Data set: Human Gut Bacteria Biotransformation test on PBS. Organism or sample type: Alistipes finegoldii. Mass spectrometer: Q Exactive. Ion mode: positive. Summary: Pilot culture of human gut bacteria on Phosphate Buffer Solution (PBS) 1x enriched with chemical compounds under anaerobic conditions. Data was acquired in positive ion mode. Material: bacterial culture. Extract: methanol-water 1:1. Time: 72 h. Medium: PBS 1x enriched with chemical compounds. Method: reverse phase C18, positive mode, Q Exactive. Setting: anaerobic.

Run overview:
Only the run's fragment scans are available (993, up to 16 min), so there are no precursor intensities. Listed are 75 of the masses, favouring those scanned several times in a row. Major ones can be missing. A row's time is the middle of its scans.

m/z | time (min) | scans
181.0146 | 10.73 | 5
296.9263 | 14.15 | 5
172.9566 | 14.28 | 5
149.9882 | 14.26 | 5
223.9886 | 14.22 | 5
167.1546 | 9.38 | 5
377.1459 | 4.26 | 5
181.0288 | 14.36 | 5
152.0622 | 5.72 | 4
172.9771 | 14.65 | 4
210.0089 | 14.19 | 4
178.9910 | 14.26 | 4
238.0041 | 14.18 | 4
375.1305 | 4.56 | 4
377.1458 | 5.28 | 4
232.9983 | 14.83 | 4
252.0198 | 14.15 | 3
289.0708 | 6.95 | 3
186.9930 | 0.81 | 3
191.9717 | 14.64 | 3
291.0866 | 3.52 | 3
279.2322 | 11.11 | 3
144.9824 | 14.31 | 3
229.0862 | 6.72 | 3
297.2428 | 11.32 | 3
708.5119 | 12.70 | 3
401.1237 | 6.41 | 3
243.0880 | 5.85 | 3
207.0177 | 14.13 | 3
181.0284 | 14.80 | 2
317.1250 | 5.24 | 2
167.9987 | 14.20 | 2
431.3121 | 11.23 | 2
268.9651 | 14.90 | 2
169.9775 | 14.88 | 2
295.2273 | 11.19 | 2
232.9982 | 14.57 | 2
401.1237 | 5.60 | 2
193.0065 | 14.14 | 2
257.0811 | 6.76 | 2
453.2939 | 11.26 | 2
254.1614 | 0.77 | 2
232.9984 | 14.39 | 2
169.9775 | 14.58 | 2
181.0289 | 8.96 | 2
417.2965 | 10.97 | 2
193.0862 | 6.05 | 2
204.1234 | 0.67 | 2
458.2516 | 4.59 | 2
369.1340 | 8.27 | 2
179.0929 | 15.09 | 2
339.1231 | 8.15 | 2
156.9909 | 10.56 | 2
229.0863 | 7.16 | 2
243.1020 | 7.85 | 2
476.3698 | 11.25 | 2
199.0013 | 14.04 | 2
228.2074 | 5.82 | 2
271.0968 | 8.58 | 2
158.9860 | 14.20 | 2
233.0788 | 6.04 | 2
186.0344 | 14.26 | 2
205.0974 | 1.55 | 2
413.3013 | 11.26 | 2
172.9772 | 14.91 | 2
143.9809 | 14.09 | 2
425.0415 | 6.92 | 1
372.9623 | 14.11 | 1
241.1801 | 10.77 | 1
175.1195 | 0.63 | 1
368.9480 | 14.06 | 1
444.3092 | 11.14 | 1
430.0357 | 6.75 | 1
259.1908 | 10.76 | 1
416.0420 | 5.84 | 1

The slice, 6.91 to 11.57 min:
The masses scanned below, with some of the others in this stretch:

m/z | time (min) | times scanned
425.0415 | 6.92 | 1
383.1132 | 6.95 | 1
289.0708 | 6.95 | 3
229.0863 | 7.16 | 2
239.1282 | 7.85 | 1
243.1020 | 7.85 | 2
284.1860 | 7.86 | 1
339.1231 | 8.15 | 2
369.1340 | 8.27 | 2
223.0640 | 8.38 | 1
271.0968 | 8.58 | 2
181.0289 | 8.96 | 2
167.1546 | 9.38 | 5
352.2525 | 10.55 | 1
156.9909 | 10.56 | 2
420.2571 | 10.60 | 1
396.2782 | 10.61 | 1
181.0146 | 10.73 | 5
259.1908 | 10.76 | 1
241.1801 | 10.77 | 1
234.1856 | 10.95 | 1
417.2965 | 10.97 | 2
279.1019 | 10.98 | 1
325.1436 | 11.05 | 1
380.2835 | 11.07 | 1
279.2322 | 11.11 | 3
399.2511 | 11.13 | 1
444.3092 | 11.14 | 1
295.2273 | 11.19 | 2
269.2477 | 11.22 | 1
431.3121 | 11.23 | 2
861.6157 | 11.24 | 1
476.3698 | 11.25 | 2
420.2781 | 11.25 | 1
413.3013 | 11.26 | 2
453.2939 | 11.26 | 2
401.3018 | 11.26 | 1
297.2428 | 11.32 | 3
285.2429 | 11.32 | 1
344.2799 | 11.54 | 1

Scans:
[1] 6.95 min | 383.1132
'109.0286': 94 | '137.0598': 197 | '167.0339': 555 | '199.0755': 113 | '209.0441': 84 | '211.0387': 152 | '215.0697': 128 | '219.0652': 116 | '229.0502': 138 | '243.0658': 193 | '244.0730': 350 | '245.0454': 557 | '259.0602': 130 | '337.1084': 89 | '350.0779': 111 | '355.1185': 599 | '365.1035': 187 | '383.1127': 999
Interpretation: Composition C21H19O7+; not identified further. Estimated probability 1.00.
Fragment ions:
  m/z 109.0286 C6H5O2+
  m/z 137.0598 C8H9O2+
  m/z 167.0339 C8H7O4+
  m/z 199.0755 C13H11O2+
  m/z 209.0441 C10H9O5+
  m/z 211.0387 C13H7O3+
  m/z 215.0697 C13H11O3+
  m/z 219.0652 C12H11O4+
  m/z 229.0502 C13H9O4+
  m/z 243.0658 C14H11O4+
  m/z 244.0730 C14H12O4+•
  m/z 245.0454 C13H9O5+
  m/z 259.0602 C14H11O5+
  m/z 350.0779 C20H14O6+•
  m/z 355.1185 C20H19O6+
  m/z 383.1127 C21H19O7+ (precursor)

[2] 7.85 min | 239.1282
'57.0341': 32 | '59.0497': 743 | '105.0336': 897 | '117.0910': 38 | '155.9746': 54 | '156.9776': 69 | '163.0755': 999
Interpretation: Likely formula C13H18O4 ([M+H]+, ion C13H19O4+). Estimated probability 0.97.
Fragment ions:
  m/z 59.0497 C3H7O+
  m/z 105.0336 C7H5O+
  m/z 163.0755 C10H11O2+
Structure candidates for C13H18O4 [M+H]+, most likely first:
  2-[2-(2-methoxyethoxy)ethoxy]-1-phenylethanone, COCCOCCOCC(=O)c1ccccc1, p=0.14
  1-(2-hydroxypropoxy)propan-2-yl benzoate, CC(O)COCC(C)OC(=O)c1ccccc1, p=0.09
  other, p=0.77

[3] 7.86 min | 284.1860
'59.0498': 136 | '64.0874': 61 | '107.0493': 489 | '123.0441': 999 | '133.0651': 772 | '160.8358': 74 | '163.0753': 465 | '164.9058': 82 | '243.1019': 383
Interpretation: Composition C15H26NO4+; not identified further. Estimated probability 0.99.
Fragment ions:
  m/z 59.0498 C3H7O+
  m/z 107.0493 C7H7O+
  m/z 123.0441 C7H7O2+
  m/z 133.0651 C9H9O+
Structure candidates for C15H22O4 [M+NH4]+, most likely first:
  2-[[4-(2-propan-2-yloxyethoxymethyl)phenoxy]methyl]oxirane, CC(C)OCCOCc1ccc(OCC2CO2)cc1, p=0.18
  other, p=0.82

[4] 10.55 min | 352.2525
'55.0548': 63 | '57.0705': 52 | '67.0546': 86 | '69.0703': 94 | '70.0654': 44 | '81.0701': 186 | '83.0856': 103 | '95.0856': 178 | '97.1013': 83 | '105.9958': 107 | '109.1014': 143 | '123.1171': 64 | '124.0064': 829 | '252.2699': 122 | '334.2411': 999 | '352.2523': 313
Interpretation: Likely formula C17H37NO4S ([M+H]+, ion C17H38NO4S+). Estimated probability 0.98.
Fragment ions:
  m/z 55.0548 C4H7+
  m/z 57.0705 C4H9+
  m/z 67.0546 C5H7+
  m/z 69.0703 C5H9+
  m/z 70.0654 C4H8N+
  m/z 81.0701 C6H9+
  m/z 83.0856 C6H11+
  m/z 95.0856 C7H11+
  m/z 97.1013 C7H13+
  m/z 105.9958 C2H4NO2S+
  m/z 109.1014 C8H13+
  m/z 123.1171 C9H15+
  m/z 124.0064 C2H6NO3S+
  m/z 334.2411 C17H36NO3S+
  m/z 352.2523 C17H38NO4S+ (precursor)

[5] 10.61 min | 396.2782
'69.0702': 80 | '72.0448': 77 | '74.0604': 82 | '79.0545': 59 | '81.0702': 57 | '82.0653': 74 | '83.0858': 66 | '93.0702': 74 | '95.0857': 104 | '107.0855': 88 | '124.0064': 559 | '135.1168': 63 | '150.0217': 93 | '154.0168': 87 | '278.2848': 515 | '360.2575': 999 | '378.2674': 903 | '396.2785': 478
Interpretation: Likely formula C19H41NO5S ([M+H]+, ion C19H42NO5S+). Estimated probability 0.97. Class: Organic sulfonic acids and derivatives.
Fragment ions:
  m/z 69.0702 C5H9+
  m/z 72.0448 C3H6NO+
  m/z 74.0604 C3H8NO+
  m/z 79.0545 C6H7+
  m/z 81.0702 C6H9+
  m/z 82.0653 C5H8N+
  m/z 83.0858 C6H11+
  m/z 93.0702 C7H9+
  m/z 95.0857 C7H11+
  m/z 107.0855 C8H11+
  m/z 124.0064 C2H6NO3S+
  m/z 135.1168 C10H15+
  m/z 150.0217 C4H8NO3S+
  m/z 154.0168 C3H8NO4S+
  m/z 360.2575 C19H38NO3S+
  m/z 378.2674 C19H40NO4S+
  m/z 396.2785 C19H42NO5S+ (precursor)
Structure candidates for C19H41NO5S [M+H]+, most likely first:
  CCCCCCCCCCCCCCC(O)CC(O)C(N)CS(=O)(=O)O (in silico), p=0.15
  CCCCCCCCCCCCCCCC(O)C(O)C(N)CS(=O)(=O)O (in silico), p=0.05
  other, p=0.80

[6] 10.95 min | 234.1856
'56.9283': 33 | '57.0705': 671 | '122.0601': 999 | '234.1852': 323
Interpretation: Likely formula C15H23NO ([M+H]+, ion C15H24NO+). Estimated probability 0.90.
Fragment ions:
  m/z 57.0705 C4H9+
  m/z 122.0601 C7H8NO+
  m/z 234.1852 C15H24NO+ (precursor)

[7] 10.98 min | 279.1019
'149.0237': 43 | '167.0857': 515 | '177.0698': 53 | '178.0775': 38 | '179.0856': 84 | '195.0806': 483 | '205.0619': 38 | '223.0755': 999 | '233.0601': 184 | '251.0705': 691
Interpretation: Composition C18H15O3+; not identified further. Estimated probability 1.00.
Fragment ions:
  m/z 149.0237 C8H5O3+
  m/z 167.0857 C13H11+
  m/z 177.0698 C14H9+
  m/z 179.0856 C14H11+
  m/z 195.0806 C14H11O+
  m/z 223.0755 C15H11O2+
  m/z 233.0601 C16H9O2+
  m/z 251.0705 C16H11O3+

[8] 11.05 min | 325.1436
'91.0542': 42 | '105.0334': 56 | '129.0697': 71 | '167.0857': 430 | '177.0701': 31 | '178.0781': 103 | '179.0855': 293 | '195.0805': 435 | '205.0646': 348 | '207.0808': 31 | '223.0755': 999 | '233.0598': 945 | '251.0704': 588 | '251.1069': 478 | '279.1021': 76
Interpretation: Likely formula C20H20O4 ([M+H]+, ion C20H21O4+). Estimated probability 0.97.
Fragment ions:
  m/z 91.0542 C7H7+
  m/z 105.0334 C7H5O+
  m/z 129.0697 C10H9+
  m/z 167.0857 C13H11+
  m/z 178.0781 C14H10+•
  m/z 179.0855 C14H11+
  m/z 195.0805 C14H11O+
  m/z 205.0646 C15H9O+
  m/z 223.0755 C15H11O2+
  m/z 251.0704 C16H11O3+
  m/z 251.1069 C17H15O2+
  m/z 279.1021 C18H15O3+
Structure candidates for C20H20O4 [M+H]+, most likely first:
  diethyl (E)-2,3-diphenylbut-2-enedioate, CCOC(=O)C(=C(C(=O)OCC)c1ccccc1)c1ccccc1, p=0.34
  other, p=0.66

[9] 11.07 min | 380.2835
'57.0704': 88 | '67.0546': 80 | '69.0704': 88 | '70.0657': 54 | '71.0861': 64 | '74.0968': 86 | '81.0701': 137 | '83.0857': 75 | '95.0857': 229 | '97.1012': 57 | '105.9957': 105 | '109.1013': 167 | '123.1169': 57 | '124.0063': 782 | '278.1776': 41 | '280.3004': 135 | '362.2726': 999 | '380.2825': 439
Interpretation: Likely formula C19H41NO4S ([M+H]+, ion C19H42NO4S+). Estimated probability 0.98.
Fragment ions:
  m/z 57.0704 C4H9+
  m/z 67.0546 C5H7+
  m/z 69.0704 C5H9+
  m/z 70.0657 C4H8N+
  m/z 71.0861 C5H11+
  m/z 74.0968 C4H12N+
  m/z 81.0701 C6H9+
  m/z 83.0857 C6H11+
  m/z 95.0857 C7H11+
  m/z 97.1012 C7H13+
  m/z 105.9957 C2H4NO2S+
  m/z 109.1013 C8H13+
  m/z 123.1169 C9H15+
  m/z 124.0063 C2H6NO3S+
  m/z 280.3004 C19H38N+
  m/z 362.2726 C19H40NO3S+
  m/z 380.2825 C19H42NO4S+ (precursor)
Structure candidates for C19H41NO4S [M+H]+, most likely first:
  CCCCCCCCCCCCCCCCC(O)C(N)CS(=O)(=O)O (in silico), p=0.09
  CCCCCCCCCCCCCCCC(O)CC(N)CS(=O)(=O)O (in silico), p=0.03
  other, p=0.88

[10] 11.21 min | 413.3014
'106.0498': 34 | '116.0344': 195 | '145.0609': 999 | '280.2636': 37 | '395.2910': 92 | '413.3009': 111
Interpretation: Composition C22H41N2O5+; not identified further. Estimated probability 0.99.
Fragment ions:
  m/z 116.0344 C4H6NO3+
  m/z 145.0609 C5H9N2O3+
  m/z 395.2910 C22H39N2O4+
  m/z 413.3009 C22H41N2O5+ (precursor)

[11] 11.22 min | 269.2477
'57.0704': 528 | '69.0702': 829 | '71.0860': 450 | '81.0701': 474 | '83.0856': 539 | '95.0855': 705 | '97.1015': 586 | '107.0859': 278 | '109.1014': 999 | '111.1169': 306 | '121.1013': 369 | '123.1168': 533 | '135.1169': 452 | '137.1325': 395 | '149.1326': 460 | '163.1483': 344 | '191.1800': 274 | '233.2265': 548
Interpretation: Composition C17H33O2+; not identified further. Estimated probability 1.00.
Fragment ions:
  m/z 57.0704 C4H9+
  m/z 69.0702 C5H9+
  m/z 71.0860 C5H11+
  m/z 81.0701 C6H9+
  m/z 83.0856 C6H11+
  m/z 95.0855 C7H11+
  m/z 97.1015 C7H13+
  m/z 107.0859 C8H11+
  m/z 109.1014 C8H13+
  m/z 111.1169 C8H15+
  m/z 121.1013 C9H13+
  m/z 123.1168 C9H15+
  m/z 135.1169 C10H15+
  m/z 137.1325 C10H17+
  m/z 191.1800 C14H23+
  m/z 233.2265 C17H29+

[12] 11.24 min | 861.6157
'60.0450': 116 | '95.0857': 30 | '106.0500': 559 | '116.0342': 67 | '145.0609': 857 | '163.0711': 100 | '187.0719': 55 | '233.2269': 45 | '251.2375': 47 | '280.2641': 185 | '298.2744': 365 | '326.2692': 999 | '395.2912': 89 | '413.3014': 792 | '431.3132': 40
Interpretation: Composition C44H85N4O12+; not identified further. Estimated probability 0.98.
Fragment ions:
  m/z 60.0450 C2H6NO+
  m/z 106.0500 C3H8NO3+
  m/z 116.0342 C4H6NO3+
  m/z 145.0609 C5H9N2O3+
  m/z 163.0711 C5H11N2O4+
  m/z 187.0719 C7H11N2O4+
  m/z 233.2269 C17H29+
  m/z 251.2375 C17H31O+
  m/z 280.2641 C18H34NO+
  m/z 298.2744 C18H36NO2+
  m/z 326.2692 C19H36NO3+
  m/z 395.2912 C22H39N2O4+
  m/z 413.3014 C22H41N2O5+
  m/z 431.3132 C22H43N2O6+

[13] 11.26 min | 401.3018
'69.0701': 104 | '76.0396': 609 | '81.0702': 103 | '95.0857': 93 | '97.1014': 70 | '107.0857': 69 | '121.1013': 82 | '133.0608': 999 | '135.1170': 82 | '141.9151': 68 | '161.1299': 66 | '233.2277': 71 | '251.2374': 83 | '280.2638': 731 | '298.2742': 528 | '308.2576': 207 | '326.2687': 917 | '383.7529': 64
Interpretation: Likely formula C21H40N2O5 ([M+H]+, ion C21H41N2O5+). Estimated probability 0.99.
Fragment ions:
  m/z 69.0701 C5H9+
  m/z 76.0396 C2H6NO2+
  m/z 81.0702 C6H9+
  m/z 95.0857 C7H11+
  m/z 97.1014 C7H13+
  m/z 107.0857 C8H11+
  m/z 121.1013 C9H13+
  m/z 133.0608 C4H9N2O3+
  m/z 135.1170 C10H15+
  m/z 251.2374 C17H31O+
  m/z 280.2638 C18H34NO+
  m/z 298.2742 C18H36NO2+
  m/z 326.2687 C19H36NO3+
Structure candidates for C21H40N2O5 [M+H]+, most likely first:
  CCCCCCCCCCCCCCC(O)CC(=O)NCC(=O)NCC(=O)O (in silico), p=0.11
  other, p=0.89

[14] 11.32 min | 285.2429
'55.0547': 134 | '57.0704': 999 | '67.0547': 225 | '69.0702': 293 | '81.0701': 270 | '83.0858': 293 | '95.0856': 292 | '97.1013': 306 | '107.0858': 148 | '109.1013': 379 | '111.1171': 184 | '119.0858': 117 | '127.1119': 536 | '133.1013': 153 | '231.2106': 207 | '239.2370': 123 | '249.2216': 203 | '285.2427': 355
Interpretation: Composition C17H33O3+; not identified further. Estimated probability 1.00.
Fragment ions:
  m/z 55.0547 C4H7+
  m/z 57.0704 C4H9+
  m/z 67.0547 C5H7+
  m/z 69.0702 C5H9+
  m/z 81.0701 C6H9+
  m/z 83.0858 C6H11+
  m/z 95.0856 C7H11+
  m/z 97.1013 C7H13+
  m/z 107.0858 C8H11+
  m/z 109.1013 C8H13+
  m/z 111.1171 C8H15+
  m/z 119.0858 C9H11+
  m/z 127.1119 C8H15O+
  m/z 133.1013 C10H13+
  m/z 231.2106 C17H27+
  m/z 239.2370 C16H31O+
  m/z 249.2216 C17H29O+
  m/z 285.2427 C17H33O3+ (precursor)

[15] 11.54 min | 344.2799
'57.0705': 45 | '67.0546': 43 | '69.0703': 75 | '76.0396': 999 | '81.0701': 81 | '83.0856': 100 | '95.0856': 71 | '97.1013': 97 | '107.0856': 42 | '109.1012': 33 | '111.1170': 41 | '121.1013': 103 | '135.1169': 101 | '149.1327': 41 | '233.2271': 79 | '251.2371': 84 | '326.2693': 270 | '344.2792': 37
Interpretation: Composition C19H38NO4+; not identified further. Estimated probability 1.00.
Fragment ions:
  m/z 57.0705 C4H9+
  m/z 67.0546 C5H7+
  m/z 69.0703 C5H9+
  m/z 76.0396 C2H6NO2+
  m/z 81.0701 C6H9+
  m/z 83.0856 C6H11+
  m/z 95.0856 C7H11+
  m/z 97.1013 C7H13+
  m/z 107.0856 C8H11+
  m/z 111.1170 C8H15+
  m/z 121.1013 C9H13+
  m/z 135.1169 C10H15+
  m/z 149.1327 C11H17+
  m/z 233.2271 C17H29+
  m/z 251.2371 C17H31O+
  m/z 326.2693 C19H36NO3+
  m/z 344.2792 C19H38NO4+ (precursor)

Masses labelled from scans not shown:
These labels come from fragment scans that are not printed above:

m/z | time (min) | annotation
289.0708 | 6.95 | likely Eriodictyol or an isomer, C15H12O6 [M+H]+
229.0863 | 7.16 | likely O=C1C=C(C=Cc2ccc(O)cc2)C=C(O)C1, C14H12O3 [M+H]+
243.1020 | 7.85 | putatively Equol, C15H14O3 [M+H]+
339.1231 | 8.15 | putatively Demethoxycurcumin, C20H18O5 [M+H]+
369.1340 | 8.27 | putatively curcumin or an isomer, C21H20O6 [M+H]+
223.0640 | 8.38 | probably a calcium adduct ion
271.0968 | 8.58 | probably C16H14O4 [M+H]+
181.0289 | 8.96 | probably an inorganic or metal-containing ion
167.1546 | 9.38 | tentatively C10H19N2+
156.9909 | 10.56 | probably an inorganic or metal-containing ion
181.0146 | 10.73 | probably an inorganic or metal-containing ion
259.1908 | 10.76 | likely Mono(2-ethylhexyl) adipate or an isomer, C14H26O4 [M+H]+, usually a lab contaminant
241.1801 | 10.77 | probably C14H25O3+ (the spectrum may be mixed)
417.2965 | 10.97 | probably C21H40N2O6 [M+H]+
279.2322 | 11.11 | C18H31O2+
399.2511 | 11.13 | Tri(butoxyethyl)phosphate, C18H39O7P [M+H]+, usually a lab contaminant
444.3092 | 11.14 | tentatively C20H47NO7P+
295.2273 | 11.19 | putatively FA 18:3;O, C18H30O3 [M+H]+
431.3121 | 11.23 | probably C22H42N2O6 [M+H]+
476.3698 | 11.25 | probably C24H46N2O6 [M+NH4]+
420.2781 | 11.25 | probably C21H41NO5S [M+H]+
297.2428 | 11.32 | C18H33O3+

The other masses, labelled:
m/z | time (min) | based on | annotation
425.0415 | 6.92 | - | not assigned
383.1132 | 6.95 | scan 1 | C21H19O7+
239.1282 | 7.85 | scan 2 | probably C13H18O4 [M+H]+
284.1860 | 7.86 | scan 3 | C15H26NO4+
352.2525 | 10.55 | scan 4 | probably C17H37NO4S [M+H]+
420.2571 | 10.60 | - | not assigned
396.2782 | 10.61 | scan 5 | probably C19H41NO5S [M+H]+
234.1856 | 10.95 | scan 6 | probably C15H23NO [M+H]+
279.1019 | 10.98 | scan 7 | C18H15O3+
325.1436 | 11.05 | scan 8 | probably C20H20O4 [M+H]+
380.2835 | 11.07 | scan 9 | probably C19H41NO4S [M+H]+
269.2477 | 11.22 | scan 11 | C17H33O2+
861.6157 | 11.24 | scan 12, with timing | probably [2M+H]+ of the molecule that gives 431.3121 (C22H42N2O6)
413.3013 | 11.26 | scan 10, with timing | probably [M+H-H2O]+ of the molecule that gives 431.3121 (C22H42N2O6)
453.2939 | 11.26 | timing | probably [M+Na]+ of the molecule that gives 431.3121 (C22H42N2O6)
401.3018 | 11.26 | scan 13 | probably C21H40N2O5 [M+H]+
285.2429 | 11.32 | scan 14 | C17H33O3+
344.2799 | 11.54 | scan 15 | C19H38NO4+

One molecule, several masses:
- At 11.23 min, 4 masses probably come from one molecule, C22H42N2O6: 431.3121 [M+H]+, 453.2939 [M+Na]+, 413.3013 [M+H-H2O]+ and 861.6157 [2M+H]+.